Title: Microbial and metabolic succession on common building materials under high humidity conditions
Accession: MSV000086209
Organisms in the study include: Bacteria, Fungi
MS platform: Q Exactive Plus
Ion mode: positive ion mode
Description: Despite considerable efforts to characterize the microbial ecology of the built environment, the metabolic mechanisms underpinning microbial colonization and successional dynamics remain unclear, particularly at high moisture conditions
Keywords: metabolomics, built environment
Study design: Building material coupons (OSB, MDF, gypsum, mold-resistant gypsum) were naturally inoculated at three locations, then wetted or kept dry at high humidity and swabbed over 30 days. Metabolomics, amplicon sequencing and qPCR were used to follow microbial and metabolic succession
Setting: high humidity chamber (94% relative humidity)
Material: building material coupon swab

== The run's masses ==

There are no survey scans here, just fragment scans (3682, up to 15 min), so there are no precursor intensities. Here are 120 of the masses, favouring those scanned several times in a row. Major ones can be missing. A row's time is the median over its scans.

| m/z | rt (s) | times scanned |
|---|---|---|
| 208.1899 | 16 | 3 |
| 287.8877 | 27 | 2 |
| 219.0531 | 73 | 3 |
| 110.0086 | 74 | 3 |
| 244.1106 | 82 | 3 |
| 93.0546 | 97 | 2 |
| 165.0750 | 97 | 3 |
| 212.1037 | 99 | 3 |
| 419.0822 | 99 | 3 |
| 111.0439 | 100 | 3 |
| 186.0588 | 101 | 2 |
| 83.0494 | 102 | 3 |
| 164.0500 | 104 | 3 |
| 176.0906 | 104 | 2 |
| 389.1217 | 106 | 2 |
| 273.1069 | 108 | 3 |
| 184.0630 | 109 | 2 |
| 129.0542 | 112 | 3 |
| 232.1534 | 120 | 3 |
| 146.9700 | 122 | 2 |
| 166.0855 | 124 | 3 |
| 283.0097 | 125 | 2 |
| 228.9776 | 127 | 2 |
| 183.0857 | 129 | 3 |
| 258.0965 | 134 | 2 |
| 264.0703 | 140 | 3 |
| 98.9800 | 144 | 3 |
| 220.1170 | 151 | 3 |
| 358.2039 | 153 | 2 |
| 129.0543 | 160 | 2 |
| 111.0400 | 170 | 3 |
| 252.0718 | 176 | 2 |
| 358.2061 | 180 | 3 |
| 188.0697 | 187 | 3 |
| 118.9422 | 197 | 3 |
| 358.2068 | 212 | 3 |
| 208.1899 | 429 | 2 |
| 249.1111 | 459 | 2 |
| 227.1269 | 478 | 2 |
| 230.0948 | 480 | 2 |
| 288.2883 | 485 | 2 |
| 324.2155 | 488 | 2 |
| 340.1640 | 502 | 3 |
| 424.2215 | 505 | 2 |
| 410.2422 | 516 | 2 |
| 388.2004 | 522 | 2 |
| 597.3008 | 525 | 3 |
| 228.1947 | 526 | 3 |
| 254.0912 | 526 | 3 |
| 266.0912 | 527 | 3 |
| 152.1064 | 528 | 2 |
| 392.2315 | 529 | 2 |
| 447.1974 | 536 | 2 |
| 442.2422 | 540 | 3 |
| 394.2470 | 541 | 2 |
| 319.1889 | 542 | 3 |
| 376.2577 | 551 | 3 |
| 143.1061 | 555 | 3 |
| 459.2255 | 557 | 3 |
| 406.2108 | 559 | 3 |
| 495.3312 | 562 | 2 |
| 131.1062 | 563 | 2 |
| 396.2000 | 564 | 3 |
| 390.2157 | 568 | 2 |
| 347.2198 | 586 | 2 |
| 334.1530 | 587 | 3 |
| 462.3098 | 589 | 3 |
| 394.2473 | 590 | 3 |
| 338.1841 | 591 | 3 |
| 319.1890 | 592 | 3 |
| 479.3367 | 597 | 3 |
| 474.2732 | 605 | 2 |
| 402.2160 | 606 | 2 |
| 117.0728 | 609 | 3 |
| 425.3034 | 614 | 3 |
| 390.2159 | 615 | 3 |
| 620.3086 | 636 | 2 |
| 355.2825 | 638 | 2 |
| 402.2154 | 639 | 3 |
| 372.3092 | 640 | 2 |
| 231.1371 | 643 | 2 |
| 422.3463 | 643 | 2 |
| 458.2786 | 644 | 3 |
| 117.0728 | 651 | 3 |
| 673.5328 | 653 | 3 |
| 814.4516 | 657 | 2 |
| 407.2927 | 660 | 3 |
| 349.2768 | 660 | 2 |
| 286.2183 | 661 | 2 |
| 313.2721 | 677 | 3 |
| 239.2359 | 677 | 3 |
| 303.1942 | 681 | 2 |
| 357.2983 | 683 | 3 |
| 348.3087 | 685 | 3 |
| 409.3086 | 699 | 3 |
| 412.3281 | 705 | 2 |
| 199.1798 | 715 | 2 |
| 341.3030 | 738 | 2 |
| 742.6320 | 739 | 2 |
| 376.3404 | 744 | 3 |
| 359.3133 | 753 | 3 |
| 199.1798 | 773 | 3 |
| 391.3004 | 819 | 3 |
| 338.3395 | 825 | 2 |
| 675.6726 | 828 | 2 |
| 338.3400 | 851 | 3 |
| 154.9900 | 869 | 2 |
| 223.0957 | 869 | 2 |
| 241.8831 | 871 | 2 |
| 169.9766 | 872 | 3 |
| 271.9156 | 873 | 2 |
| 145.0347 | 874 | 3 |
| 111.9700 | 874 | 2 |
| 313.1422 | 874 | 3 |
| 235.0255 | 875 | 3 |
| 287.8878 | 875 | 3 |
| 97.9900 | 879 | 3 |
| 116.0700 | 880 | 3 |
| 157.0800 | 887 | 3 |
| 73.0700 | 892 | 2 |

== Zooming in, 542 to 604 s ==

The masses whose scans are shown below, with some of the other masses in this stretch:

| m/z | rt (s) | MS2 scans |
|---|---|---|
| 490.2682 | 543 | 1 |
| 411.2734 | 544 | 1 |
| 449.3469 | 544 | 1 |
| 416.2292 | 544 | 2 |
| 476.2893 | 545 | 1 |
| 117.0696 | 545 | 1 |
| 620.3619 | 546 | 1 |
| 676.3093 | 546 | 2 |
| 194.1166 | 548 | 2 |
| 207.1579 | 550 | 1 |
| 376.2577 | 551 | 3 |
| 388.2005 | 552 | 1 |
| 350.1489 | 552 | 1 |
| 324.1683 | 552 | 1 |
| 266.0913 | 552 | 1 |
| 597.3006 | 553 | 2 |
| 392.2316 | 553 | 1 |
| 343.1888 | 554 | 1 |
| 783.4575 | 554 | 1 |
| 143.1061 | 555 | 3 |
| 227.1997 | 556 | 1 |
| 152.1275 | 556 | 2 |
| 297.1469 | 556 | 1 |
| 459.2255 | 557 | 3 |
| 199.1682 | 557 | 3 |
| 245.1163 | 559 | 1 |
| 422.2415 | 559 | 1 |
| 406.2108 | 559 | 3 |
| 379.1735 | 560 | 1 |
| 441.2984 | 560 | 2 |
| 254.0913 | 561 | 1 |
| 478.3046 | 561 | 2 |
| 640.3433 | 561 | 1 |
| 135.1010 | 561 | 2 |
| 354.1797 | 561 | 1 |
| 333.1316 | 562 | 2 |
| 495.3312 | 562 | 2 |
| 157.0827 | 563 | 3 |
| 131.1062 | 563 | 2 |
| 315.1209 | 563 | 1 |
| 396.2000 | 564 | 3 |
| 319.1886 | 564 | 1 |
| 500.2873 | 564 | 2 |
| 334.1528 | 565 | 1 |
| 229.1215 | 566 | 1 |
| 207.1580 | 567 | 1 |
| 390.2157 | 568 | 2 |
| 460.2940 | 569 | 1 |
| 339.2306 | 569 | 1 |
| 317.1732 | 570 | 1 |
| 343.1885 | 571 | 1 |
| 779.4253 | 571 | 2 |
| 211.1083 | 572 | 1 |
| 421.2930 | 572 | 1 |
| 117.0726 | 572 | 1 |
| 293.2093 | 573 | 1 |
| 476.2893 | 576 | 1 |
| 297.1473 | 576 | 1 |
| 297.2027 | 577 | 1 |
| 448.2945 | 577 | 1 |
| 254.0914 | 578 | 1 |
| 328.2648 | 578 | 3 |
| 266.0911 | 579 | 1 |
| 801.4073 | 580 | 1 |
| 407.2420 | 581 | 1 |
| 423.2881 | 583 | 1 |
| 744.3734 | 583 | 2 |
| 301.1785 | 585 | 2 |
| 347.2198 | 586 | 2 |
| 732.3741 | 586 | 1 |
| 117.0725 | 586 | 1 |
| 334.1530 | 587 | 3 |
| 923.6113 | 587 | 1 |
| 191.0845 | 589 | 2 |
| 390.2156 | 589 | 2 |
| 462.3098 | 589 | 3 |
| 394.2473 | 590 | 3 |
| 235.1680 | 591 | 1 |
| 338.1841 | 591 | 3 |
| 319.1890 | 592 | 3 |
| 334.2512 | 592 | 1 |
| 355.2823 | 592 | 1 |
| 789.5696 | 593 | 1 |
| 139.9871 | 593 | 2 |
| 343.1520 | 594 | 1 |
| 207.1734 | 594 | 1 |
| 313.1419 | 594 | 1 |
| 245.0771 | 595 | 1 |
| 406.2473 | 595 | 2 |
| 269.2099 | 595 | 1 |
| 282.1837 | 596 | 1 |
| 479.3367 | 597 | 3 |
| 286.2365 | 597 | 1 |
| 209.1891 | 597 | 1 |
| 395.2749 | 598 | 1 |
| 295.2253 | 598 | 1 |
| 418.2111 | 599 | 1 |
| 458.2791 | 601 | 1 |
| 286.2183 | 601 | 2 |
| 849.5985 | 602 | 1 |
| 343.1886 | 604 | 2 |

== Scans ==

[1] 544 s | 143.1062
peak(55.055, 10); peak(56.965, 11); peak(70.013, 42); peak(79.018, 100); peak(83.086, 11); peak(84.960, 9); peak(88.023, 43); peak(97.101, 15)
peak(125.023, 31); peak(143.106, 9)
Ion C8H15O2+, likely [M+H]+ of C8H14O2; structure open. Much of the strong signal is not assigned to this ion.

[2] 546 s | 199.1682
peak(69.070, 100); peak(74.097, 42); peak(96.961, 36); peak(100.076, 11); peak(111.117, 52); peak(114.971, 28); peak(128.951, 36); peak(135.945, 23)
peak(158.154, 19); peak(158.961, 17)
Ion C12H23O2+, likely [M+H]+ of C12H22O2; structure open. Much of the strong signal is not assigned to this ion.

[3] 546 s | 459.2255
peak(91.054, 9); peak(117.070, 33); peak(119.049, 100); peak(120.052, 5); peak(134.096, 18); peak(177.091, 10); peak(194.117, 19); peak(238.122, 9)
Composition C28H31N2O4+; not identified further. Class: Carboxylic acids and derivatives.
Peak formulas, by exact mass: 238.122: C16H16NO+; 194.117: C11H16NO2+; 177.091: C11H13O2+; 134.096: C9H12N+; 119.049: C8H7O+; 117.070: C9H9+; 91.054: C7H7+

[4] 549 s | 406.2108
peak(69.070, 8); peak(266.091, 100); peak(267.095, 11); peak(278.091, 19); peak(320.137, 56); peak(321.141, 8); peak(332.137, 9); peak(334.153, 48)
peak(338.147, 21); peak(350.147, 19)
Composition C24H28N3O3+; not identified further. This scan alone may not settle the call.

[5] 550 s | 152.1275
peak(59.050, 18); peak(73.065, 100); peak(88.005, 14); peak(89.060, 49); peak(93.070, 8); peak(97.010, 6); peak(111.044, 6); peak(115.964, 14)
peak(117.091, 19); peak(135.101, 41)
[M+NH4]+ of C6H14O3; best candidate, uncertain: 2-(2-Ethoxyethoxy)ethanol, CCOCCOCCO. Class: Organooxygen compounds.
Chance of each structure for C6H14O3 [M+NH4]+: 2-(2-Ethoxyethoxy)ethanol, CCOCCOCCO 64%; something else 36%
Peak formulas, by exact mass: 135.101: C6H15O3+ (loss of NH3); 117.091: C6H13O2+ (loss of H2O + NH3); 89.060: C4H9O2+; 73.065: C4H9O+; 59.050: C3H7O+

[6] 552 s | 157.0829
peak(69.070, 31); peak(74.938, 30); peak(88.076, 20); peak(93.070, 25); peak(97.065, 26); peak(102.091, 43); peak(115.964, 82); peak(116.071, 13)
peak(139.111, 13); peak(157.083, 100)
Composition C6H14NaO3+; not identified further. Another ion of the same compound would help confirm this. Much of the strong signal is not assigned to this ion.

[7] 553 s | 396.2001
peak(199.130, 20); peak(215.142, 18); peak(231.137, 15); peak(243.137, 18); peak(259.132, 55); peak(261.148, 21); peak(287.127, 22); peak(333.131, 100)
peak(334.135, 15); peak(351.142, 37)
Ion C20H30NO7+, likely [M+NH4]+ of C20H26O7; structure open.

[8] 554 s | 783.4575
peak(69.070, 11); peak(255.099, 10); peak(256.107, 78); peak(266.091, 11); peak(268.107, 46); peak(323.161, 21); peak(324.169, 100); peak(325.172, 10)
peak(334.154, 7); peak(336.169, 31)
Composition C48H59N6O4+; not identified further.
Chance of each structure for C24H29N3O2 [2M+H]+: Neoechinulin D, C=CC(C)(C)c1[nH]c2cc(CC=C(C)C)ccc2c1C=C1N=C(O)C(C)N=C1O 18%; isoechinulin A, C=CC(C)(C)c1[nH]c2ccc(CC=C(C)C)cc2c1C=C1NC(=O)C(C)NC1=O 14%; variecolorin G, C=CC(C)(C)c1[nH]c2c(CC=C(C)C)cccc2c1C=C1N=C(O)C(C)N=C1O 3%; something else 65%
Peak formulas, by exact mass: 336.169: C18H20N6O+•; 334.154: C20H20N3O2+; 324.169: C17H20N6O+•; 323.161: C17H19N6O+; 268.107: C15H14N3O2+; 266.091: C15H12N3O2+; 256.107: C14H14N3O2+; 255.099: C12H11N6O+; 69.070: C5H9+

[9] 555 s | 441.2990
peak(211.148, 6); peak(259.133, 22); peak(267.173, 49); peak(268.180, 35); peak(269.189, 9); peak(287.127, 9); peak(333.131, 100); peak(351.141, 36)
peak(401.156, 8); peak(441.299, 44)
Best ion formula, uncertain: C28H41O4+. This scan alone may not settle the call.

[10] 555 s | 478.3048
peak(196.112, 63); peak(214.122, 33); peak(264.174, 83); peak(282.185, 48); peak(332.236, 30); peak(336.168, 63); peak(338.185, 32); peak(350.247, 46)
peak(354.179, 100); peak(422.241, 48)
Ion C29H40N3O3+, likely [M+H]+ of C29H39N3O3; structure open.
Peak formulas, by exact mass: 350.247: C24H32NO+; 338.185: C20H24N3O2+; 332.236: C24H30N+; 282.185: C19H24NO+; 264.174: C19H22N+; 214.122: C14H16NO+; 196.112: C14H14N+

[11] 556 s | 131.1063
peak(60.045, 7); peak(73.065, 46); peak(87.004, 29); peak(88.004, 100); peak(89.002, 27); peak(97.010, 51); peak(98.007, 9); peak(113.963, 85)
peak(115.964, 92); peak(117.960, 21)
Ion C7H15O2+, likely [M+H]+ of C7H14O2; structure open. Much of the strong signal is not assigned to this ion.

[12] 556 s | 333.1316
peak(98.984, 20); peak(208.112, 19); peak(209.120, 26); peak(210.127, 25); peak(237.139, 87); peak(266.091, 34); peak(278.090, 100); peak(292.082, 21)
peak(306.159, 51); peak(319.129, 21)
No annotation.

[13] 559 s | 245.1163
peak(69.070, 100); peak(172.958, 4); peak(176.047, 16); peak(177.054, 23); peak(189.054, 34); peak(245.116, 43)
Ion C15H17O3+, likely [M+H]+ of C15H16O3; structure open.
Peak formulas, by exact mass: 245.116: C15H17O3+ (precursor); 189.054: C11H9O3+ (loss of C4H8); 177.054: C10H9O3+ (loss of C5H8); 176.047: C10H8O3+•; 69.070: C5H9+

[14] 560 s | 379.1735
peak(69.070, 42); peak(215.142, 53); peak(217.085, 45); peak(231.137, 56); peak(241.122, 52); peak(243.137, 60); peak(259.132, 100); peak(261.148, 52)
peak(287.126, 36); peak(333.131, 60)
Appears at about the same time as scan 7, and the two masses fit one molecule, C20H26O7, as [M+NH4]+ there and [M+H]+ here. The ion is then C20H27O7+.
Peak formulas, by exact mass: 261.148: C16H21O3+; 259.132: C16H19O3+; 241.122: C16H17O2+; 231.137: C15H19O2+; 217.085: C13H13O3+; 215.142: C15H19O+; 69.070: C5H9+

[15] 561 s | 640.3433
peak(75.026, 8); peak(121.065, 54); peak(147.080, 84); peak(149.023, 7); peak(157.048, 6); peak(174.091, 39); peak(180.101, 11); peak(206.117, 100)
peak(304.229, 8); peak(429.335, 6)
Best ion formula, uncertain: C29H55NO12P+. Another ion of the same compound would help confirm this.
Peak formulas, by exact mass: 429.335: C28H45O3+; 206.117: C12H16NO2+; 180.101: C10H14NO2+; 174.091: C11H12NO+; 149.023: C8H5O3+; 147.080: C10H11O+; 121.065: C8H9O+

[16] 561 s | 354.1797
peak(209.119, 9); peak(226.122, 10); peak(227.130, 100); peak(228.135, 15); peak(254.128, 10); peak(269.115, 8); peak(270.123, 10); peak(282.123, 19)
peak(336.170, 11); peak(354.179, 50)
Best ion formula, uncertain: C20H24N3O3+.
Peak formulas, by exact mass: 354.179: C20H24N3O3+ (precursor); 336.170: C20H22N3O2+ (loss of H2O); 282.123: C16H16N3O2+ (loss of C4H8O); 270.123: C15H16N3O2+ (loss of C5H8O); 254.128: C15H16N3O+; 227.130: C15H17NO+•; 226.122: C15H16NO+

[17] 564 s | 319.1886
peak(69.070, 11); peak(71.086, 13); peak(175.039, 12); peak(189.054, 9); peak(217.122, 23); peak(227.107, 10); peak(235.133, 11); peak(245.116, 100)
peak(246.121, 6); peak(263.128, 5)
Ion C19H27O4+, likely [M+H]+ of C19H26O4; structure open.
Peak formulas, by exact mass: 263.128: C15H19O4+ (loss of C4H8); 245.116: C15H17O3+ (loss of C4H10O); 235.133: C14H19O3+ (loss of C5H8O); 217.122: C14H17O2+; 189.054: C11H9O3+; 175.039: C10H7O3+; 71.086: C5H11+; 69.070: C5H9+

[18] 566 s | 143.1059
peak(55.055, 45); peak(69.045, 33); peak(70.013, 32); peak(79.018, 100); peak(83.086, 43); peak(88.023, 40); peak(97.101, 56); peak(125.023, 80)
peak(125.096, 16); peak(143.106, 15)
Ion C8H15O2+, likely [M+H]+ of C8H14O2; structure open.

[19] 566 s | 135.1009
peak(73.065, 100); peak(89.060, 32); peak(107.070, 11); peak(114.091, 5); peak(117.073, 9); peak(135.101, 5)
Likely 2-(2-Ethoxyethoxy)ethanol, CCOCCOCCO (C6H14O3, [M+H]+). Class: Organooxygen compounds.
Chance of each structure for C6H14O3 [M+H]+: 2-(2-Ethoxyethoxy)ethanol, CCOCCOCCO 79%; something else 21%
Peak formulas, by exact mass: 135.101: C6H15O3+ (precursor); 107.070: C4H11O3+ (loss of C2H4); 89.060: C4H9O2+ (loss of C2H6O); 73.065: C4H9O+ (loss of C2H6O2)

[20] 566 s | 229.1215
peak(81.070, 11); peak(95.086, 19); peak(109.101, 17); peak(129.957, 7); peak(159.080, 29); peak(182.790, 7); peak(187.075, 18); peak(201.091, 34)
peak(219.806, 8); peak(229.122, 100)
Composition C15H17O2+; not identified further.
Peak formulas, by exact mass: 229.122: C15H17O2+ (precursor); 201.091: C13H13O2+ (loss of C2H4); 187.075: C12H11O2+ (loss of C3H6); 159.080: C11H11O+ (loss of C4H6O); 109.101: C8H13+; 95.086: C7H11+; 81.070: C6H9+

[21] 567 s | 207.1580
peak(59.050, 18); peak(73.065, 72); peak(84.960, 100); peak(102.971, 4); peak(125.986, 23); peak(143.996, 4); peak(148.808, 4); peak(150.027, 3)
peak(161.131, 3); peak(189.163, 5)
Ion C10H23O4+, likely [M+H]+ of C10H22O4; structure open. Much of the strong signal is not assigned to this ion.

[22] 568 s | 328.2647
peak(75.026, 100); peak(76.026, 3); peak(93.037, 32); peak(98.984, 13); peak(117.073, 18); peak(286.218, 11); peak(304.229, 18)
Ranked ion formulas (unconfirmed): C19H38NOS+ 0.25. Mass differences fit C3H6 to 286.218.

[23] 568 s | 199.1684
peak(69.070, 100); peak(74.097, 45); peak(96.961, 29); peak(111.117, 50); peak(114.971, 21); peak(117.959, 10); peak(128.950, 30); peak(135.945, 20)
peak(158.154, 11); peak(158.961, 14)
Composition C12H23O2+; not identified further. This scan alone may not settle the call. Much of the strong signal is not assigned to this ion.

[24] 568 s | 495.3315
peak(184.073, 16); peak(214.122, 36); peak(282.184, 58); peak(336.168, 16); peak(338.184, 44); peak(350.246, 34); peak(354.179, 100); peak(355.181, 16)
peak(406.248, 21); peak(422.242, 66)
This mass peaks at the same time as that of scan 10, and together they fit one molecule, C29H39N3O3, as [M+H]+ there and [M+NH4]+ here. So this ion is probably C29H43N4O3+.
Peak formulas, by exact mass: 422.242: C25H32N3O3+ (loss of C4H11N); 406.248: C25H32N3O2+ (loss of C4H11NO); 350.246: C22H30N4+•; 214.122: C14H16NO+

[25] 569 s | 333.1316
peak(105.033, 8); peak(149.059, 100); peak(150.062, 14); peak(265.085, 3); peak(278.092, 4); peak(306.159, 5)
Best ion formula, uncertain: C18H21O6+. Another ion of the same compound would help confirm this.
Peak formulas, by exact mass: 149.059: C9H9O2+; 105.033: C7H5O+

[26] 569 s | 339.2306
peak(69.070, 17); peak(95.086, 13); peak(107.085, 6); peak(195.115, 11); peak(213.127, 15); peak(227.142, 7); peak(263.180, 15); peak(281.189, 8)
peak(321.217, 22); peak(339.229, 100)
Fragments with one fitting formula: 107.085 C8H11+, 95.086 C7H11+, 69.070 C5H9+.

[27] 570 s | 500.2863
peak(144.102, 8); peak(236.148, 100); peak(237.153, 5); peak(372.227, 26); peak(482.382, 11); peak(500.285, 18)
This mass peaks at the same time as that of scan 10, and together they fit one molecule, C29H39N3O3, as [M+H]+ there and [M+Na]+ here. So this ion is probably C29H39N3NaO3+.

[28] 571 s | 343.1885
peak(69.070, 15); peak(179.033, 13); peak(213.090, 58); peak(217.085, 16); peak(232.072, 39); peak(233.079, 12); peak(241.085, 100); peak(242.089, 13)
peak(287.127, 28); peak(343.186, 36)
Ion C21H27O4+, likely [M+H]+ of C21H26O4; structure open.
Peak formulas, by exact mass: 343.186: C21H27O4+ (precursor); 287.127: C17H19O4+ (loss of C4H8); 241.085: C15H13O3+; 232.072: C13H12O4+•; 217.085: C13H13O3+; 213.090: C14H13O2+; 179.033: C9H7O4+; 69.070: C5H9+

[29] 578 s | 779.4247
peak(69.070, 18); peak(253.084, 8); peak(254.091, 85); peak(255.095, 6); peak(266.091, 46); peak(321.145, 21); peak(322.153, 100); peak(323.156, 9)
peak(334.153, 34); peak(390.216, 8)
Composition C48H55N6O4+; not identified further. Class: Indoles and derivatives.
Chance of each structure for C24H27N3O2 [2M+H]+: C=CC(C)(C)c1[nH]c2cc(CC=C(C)C)ccc2c1C=c1nc(O)c(=C)nc1O 21%; C=CC(C)(C)c1[nH]c2ccc(CC=C(C)C)cc2c1C=c1nc(O)c(=C)[nH]c1=O 7%; C=CC(C)(C)c1[nH]c2c(CC=C(C)C)cccc2c1C=c1nc(O)c(=C)[nH]c1=O 6%; something else 66%
Peak formulas, by exact mass: 334.153: C18H18N6O+•; 322.153: C17H18N6O+•; 321.145: C17H17N6O+; 254.091: C12H10N6O+•; 253.084: C12H9N6O+; 69.070: C5H9+

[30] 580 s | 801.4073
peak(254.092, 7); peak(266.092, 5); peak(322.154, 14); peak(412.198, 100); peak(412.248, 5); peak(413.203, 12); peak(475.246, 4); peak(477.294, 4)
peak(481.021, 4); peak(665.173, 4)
Composition C48H54N6NaO4+; not identified further. Another ion of the same compound would help confirm this.
Peak formulas, by exact mass: 322.154: C19H20N3O2+; 266.092: C15H12N3O2+; 254.092: C14H12N3O2+

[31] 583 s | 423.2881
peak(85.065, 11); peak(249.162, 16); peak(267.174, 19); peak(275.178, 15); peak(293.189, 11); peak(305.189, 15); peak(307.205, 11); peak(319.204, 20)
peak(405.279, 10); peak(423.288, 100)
Composition C28H39O3+; not identified further.
Peak formulas, by exact mass: 423.288: C28H39O3+ (precursor); 405.279: C28H37O2+ (loss of H2O); 307.205: C22H27O+; 305.189: C22H25O+; 293.189: C21H25O+; 267.174: C19H23O+; 85.065: C5H9O+

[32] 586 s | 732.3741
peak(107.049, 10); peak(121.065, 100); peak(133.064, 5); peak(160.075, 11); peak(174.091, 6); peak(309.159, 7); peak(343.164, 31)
Fragments with one fitting formula: 121.065 C8H9O+, 107.049 C7H7O+.

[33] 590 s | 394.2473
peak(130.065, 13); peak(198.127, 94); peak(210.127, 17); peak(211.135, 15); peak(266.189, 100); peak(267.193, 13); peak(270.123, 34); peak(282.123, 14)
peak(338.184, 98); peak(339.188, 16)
Ion C24H32N3O2+, likely [M+H]+ of C24H31N3O2; structure open. Class: Carboxylic acids and derivatives.
Chance of each structure for C24H31N3O2 [M+H]+: tardioxopiperazine A, C=CC(C)(C)c1[nH]c2ccc(CC=C(C)C)cc2c1CC1N=C(O)C(C)N=C1O 24%; C=CC(C)(C)c1[nH]c2c(CC=C(C)C)cccc2c1CC1NC(=O)C(C)NC1=O 20%; CC(C)=CCC12CC3C(=O)NC(C)C(=O)N3C1(CC=C(C)C)Nc1ccccc12 5%; CC(C)=CCN1c2ccccc2C2(CC=C(C)C)CC3C(=O)NC(C)C(=O)N3C12 4%; something else 47%
Peak formulas, by exact mass: 282.123: C16H16N3O2+; 270.123: C15H16N3O2+; 266.189: C19H24N+; 211.135: C15H17N+•; 210.127: C15H16N+; 198.127: C14H16N+; 130.065: C9H8N+

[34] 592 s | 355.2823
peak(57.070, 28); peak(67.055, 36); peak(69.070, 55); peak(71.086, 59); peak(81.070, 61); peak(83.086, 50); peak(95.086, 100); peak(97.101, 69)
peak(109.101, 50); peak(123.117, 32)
Composition C21H39O4+; not identified further.
Peak formulas, by exact mass: 123.117: C9H15+; 109.101: C8H13+; 97.101: C7H13+; 95.086: C7H11+; 83.086: C6H11+; 81.070: C6H9+; 71.086: C5H11+; 69.070: C5H9+; 67.055: C5H7+; 57.070: C4H9+

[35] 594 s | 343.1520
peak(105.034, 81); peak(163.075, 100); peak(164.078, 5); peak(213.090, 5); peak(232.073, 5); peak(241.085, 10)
Composition C20H23O5+; not identified further. Class: Benzene and substituted derivatives.
Peak formulas, by exact mass: 241.085: C15H13O3+; 213.090: C14H13O2+; 163.075: C10H11O2+; 105.034: C7H5O+

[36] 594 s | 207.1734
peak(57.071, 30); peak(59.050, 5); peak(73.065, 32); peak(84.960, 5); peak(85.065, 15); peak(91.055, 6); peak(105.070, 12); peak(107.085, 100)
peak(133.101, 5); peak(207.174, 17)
Composition C14H23O+; not identified further.
Peak formulas, by exact mass: 207.174: C14H23O+ (precursor); 133.101: C10H13+ (loss of C4H10O); 107.085: C8H11+; 105.070: C8H9+; 91.055: C7H7+; 85.065: C5H9O+; 73.065: C4H9O+; 59.050: C3H7O+; 57.071: C4H9+

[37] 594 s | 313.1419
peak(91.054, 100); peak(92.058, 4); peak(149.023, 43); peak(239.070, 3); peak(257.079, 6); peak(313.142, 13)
Composition C19H21O4+; not identified further. Class: Benzene and substituted derivatives.
Peak formulas, by exact mass: 313.142: C19H21O4+ (precursor); 149.023: C8H5O3+; 91.054: C7H7+

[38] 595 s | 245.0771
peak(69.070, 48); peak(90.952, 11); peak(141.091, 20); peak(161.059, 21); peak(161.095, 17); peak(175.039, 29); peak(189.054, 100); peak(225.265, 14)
Best ion formula, uncertain: C12H14NaO4+.
Peak formulas, by exact mass: 189.054: C11H9O3+; 175.039: C10H7O3+; 161.095: C11H13O+ (loss of CHNaO3); 161.059: C10H9O2+ (loss of C2H5NaO2); 141.091: C8H13O2+; 69.070: C5H9+

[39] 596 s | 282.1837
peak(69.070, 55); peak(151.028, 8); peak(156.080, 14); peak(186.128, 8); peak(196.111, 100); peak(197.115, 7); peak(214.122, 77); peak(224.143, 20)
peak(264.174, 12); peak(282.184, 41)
Ion C19H24NO+, likely [M+H]+ of C19H23NO; structure open.
Chance of each structure for C19H23NO [M+H]+: C=CC(C)(C)c1[nH]c2cc(CC=C(C)C)ccc2c1C=O 24%; C=CC(C)(C)c1[nH]c2ccc(CC=C(C)C)cc2c1C=O 22%; CC(C)=CCC(C)(C=C(C)C=O)c1ccc(C)c(C#N)c1 4%; something else 50%
Peak formulas, by exact mass: 282.184: C19H24NO+ (precursor); 264.174: C19H22N+ (loss of H2O); 224.143: C16H18N+ (loss of C3H6O); 214.122: C14H16NO+ (loss of C5H8); 196.111: C14H14N+ (loss of C5H10O); 186.128: C13H16N+ (loss of C6H8O); 156.080: C11H10N+; 69.070: C5H9+

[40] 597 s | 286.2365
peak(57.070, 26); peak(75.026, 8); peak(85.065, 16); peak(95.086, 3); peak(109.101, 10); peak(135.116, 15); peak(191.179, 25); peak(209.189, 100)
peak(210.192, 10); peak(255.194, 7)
Ion C16H32NO3+, likely [M+NH4]+ of C16H28O3; structure open.
Peak formulas, by exact mass: 209.189: C14H25O+ (loss of C2H7NO2); 191.179: C14H23+; 135.116: C10H15+; 109.101: C8H13+; 85.065: C5H9O+; 57.070: C4H9+

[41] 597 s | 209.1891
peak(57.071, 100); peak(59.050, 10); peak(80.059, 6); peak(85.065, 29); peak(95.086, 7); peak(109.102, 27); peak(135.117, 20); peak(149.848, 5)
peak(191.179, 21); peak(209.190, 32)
Composition C14H25O+; not identified further.
Chance of each structure for C14H24O [M+H]+: 2,6,10-trimethylundeca-5,9-dien-4-one, CC(C)=CCCC(C)=CC(=O)CC(C)C 27%; 7,11-dimethyldodeca-6,10-dien-5-one, CCCCC(=O)C=C(C)CCC=C(C)C 15%; 3-methyl-1-(2,6,6-trimethylcyclohex-2-en-1-yl)butan-1-one, CC1=CCCC(C)(C)C1C(=O)CC(C)C 9%; 2,2,5,9-tetramethyldeca-4,8-dien-3-one, CC(C)=CCCC(C)=CC(=O)C(C)(C)C 4%; 1-(2,6,6-trimethylcyclohex-2-en-1-yl)pentan-1-one, CCCCC(=O)C1C(C)=CCCC1(C)C 3%; something else 42%
Peak formulas, by exact mass: 209.190: C14H25O+ (precursor); 191.179: C14H23+ (loss of H2O); 135.117: C10H15+ (loss of C4H10O); 109.102: C8H13+; 95.086: C7H11+; 85.065: C5H9O+; 59.050: C3H7O+; 57.071: C4H9+

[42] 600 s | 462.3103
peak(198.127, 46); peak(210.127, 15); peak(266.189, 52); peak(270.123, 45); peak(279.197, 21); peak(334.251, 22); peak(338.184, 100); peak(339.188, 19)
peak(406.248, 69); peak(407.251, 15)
echinulin, C29H39N3O2, [M+H]+, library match (level 2). SMILES C=CC(C)(C)c1[nH]c2c(CC=C(C)C)cc(CC=C(C)C)cc2c1CC1NC(=O)C(C)NC1=O. Compound class: Carboxylic acids and derivatives.
Peak formulas, by exact mass: 406.248: C25H32N3O2+ (loss of C4H8); 334.251: C24H32N+; 270.123: C15H16N3O2+; 266.189: C19H24N+; 210.127: C15H16N+; 198.127: C14H16N+

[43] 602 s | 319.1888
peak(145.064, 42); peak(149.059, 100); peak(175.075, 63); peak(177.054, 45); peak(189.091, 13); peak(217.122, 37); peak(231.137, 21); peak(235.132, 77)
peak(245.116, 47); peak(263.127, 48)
Composition C19H27O4+; not identified further.
Peak formulas, by exact mass: 263.127: C15H19O4+ (loss of C4H8); 245.116: C15H17O3+ (loss of C4H10O); 235.132: C14H19O3+ (loss of C5H8O); 217.122: C14H17O2+; 189.091: C12H13O2+; 177.054: C10H9O3+; 175.075: C11H11O2+; 149.059: C9H9O2+; 145.064: C10H9O+

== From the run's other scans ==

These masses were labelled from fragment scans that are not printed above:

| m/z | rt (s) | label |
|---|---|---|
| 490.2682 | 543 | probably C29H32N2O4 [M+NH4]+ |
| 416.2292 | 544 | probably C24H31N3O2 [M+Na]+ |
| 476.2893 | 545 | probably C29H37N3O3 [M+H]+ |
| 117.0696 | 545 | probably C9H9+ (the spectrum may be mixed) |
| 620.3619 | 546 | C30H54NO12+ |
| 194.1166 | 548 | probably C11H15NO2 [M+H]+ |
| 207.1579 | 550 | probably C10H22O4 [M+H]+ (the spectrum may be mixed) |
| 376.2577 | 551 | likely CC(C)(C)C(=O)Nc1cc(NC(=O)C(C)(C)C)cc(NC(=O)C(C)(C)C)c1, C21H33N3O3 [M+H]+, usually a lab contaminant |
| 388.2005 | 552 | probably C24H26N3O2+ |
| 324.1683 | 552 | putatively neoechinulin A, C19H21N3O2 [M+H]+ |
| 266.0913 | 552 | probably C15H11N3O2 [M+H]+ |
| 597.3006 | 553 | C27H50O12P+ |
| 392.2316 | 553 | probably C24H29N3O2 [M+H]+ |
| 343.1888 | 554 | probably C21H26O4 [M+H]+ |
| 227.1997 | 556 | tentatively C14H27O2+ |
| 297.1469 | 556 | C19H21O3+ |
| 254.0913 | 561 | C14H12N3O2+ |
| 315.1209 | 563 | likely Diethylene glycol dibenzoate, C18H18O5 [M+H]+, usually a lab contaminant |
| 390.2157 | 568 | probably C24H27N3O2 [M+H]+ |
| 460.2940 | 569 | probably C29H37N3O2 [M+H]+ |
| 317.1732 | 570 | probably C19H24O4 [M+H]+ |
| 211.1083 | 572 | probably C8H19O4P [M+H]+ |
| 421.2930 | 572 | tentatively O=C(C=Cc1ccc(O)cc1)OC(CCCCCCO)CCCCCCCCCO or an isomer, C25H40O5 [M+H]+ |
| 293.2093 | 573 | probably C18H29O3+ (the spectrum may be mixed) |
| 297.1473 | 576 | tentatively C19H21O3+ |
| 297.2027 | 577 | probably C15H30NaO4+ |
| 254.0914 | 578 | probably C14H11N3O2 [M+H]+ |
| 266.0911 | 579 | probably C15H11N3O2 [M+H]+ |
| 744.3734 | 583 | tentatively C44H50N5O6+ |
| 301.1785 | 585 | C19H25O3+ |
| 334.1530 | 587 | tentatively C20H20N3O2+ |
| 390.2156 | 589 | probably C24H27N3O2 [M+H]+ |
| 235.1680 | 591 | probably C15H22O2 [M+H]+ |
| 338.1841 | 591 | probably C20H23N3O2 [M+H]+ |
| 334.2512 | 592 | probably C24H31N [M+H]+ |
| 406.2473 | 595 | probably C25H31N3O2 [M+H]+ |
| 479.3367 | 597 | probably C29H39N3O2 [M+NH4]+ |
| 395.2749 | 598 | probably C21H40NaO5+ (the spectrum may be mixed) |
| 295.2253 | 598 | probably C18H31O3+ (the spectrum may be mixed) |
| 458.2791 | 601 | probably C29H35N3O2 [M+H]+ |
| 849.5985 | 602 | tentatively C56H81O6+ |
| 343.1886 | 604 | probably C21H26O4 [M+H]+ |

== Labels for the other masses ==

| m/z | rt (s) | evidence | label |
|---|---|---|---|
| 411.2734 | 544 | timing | probably [M+NH4]+ of the molecule that gives 416.2292 (C24H31N3O2) |
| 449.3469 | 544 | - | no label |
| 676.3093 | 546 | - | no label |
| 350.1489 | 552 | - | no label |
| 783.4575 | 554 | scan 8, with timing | probably [2M+H]+ of the molecule that gives 392.2316 (C24H29N3O2) |
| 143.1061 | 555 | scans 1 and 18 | probably C8H14O2 [M+H]+ (the spectrum may be mixed) |
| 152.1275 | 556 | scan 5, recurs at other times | tentatively 2-(2-Ethoxyethoxy)ethanol, C6H14O3 [M+NH4]+, usually a lab contaminant (perhaps background, or a peak's tail) |
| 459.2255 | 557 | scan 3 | C28H31N2O4+ |
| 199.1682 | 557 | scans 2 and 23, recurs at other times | probably C12H22O2 [M+H]+ (the spectrum may be mixed) (perhaps background, or a peak's tail) |
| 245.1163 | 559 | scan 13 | probably C15H16O3 [M+H]+ |
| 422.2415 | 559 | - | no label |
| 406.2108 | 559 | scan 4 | probably C24H28N3O3+ |
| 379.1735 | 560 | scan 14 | probably C20H26O7 [M+H]+ |
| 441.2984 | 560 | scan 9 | tentatively C28H41O4+ |
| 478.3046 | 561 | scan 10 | probably C29H39N3O3 [M+H]+ |
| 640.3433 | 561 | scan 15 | tentatively C29H55NO12P+ |
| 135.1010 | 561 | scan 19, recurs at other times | likely 2-(2-Ethoxyethoxy)ethanol, C6H14O3 [M+H]+, usually a lab contaminant (perhaps background, or a peak's tail) |
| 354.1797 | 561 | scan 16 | tentatively C20H24N3O3+ |
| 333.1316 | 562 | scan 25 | tentatively C18H21O6+ |
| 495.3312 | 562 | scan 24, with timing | probably [M+NH4]+ of the molecule that gives 478.3046 (C29H39N3O3) |
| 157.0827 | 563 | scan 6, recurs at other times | probably C6H14NaO3+ (the spectrum may be mixed) (perhaps background, or a peak's tail) |
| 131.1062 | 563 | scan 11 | probably C7H14O2 [M+H]+ (the spectrum may be mixed) |
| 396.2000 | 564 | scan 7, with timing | probably [M+NH4]+ of the molecule that gives 379.1735 (C20H26O7) |
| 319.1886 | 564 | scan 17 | probably C19H26O4 [M+H]+ |
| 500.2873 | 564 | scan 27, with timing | probably [M+Na]+ of the molecule that gives 478.3046 (C29H39N3O3) |
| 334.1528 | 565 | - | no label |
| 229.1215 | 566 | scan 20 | C15H17O2+ |
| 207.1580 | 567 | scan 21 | probably C10H22O4 [M+H]+ (the spectrum may be mixed) |
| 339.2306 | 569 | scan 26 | no label |
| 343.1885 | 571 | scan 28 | probably C21H26O4 [M+H]+ |
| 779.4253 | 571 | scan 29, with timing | probably [2M+H]+ of the molecule that gives 390.2157 (C24H27N3O2) |
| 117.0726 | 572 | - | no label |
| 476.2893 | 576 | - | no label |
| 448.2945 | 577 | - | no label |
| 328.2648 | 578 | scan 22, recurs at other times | no label (perhaps background, or a peak's tail) |
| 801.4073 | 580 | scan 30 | probably C48H54N6NaO4+ |
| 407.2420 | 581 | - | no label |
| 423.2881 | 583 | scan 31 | C28H39O3+ |
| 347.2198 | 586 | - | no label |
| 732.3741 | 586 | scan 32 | no label |
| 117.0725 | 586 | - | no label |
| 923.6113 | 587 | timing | probably [2M+H]+ of the molecule that gives 462.3098 (putatively echinulin) |
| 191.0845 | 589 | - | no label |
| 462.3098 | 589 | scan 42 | putatively echinulin, C29H39N3O2 [M+H]+ |
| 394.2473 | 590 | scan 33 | probably C24H31N3O2 [M+H]+ |
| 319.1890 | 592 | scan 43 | C19H27O4+ |
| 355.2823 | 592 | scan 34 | C21H39O4+ |
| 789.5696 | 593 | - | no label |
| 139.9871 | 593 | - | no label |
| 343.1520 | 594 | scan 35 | C20H23O5+ |
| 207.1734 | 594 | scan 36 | C14H23O+ |
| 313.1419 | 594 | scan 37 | C19H21O4+ |
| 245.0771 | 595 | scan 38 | tentatively C12H14NaO4+ |
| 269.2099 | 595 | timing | probably [M+H]+ of the molecule that gives 286.2365 (C16H28O3) |
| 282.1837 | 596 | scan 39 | probably C19H23NO [M+H]+ |
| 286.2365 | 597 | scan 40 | probably C16H28O3 [M+NH4]+ |
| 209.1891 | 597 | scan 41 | C14H25O+ |
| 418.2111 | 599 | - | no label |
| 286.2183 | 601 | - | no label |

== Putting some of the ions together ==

- At 544 s, 2 masses probably come from one molecule, C24H31N3O2: 416.2292 [M+Na]+ and 411.2734 [M+NH4]+.
- At 553 s, 2 masses probably come from one molecule, C24H29N3O2: 392.2316 [M+H]+ and 783.4575 [2M+H]+.
- At 560 s, 2 masses probably come from one molecule, C20H26O7: 379.1735 [M+H]+ and 396.2000 [M+NH4]+.
- At 561 s, 3 masses probably come from one molecule, C29H39N3O3: 478.3046 [M+H]+, 500.2873 [M+Na]+ and 495.3312 [M+NH4]+.
- At 568 s, 2 masses probably come from one molecule, C24H27N3O2: 390.2157 [M+H]+ and 779.4253 [2M+H]+.
- At 589 s, 2 masses probably come from one molecule, putatively echinulin (C29H39N3O2): 462.3098 [M+H]+ and 923.6113 [2M+H]+.
- At 597 s, 2 masses probably come from one molecule, C16H28O3: 286.2365 [M+NH4]+ and 269.2099 [M+H]+.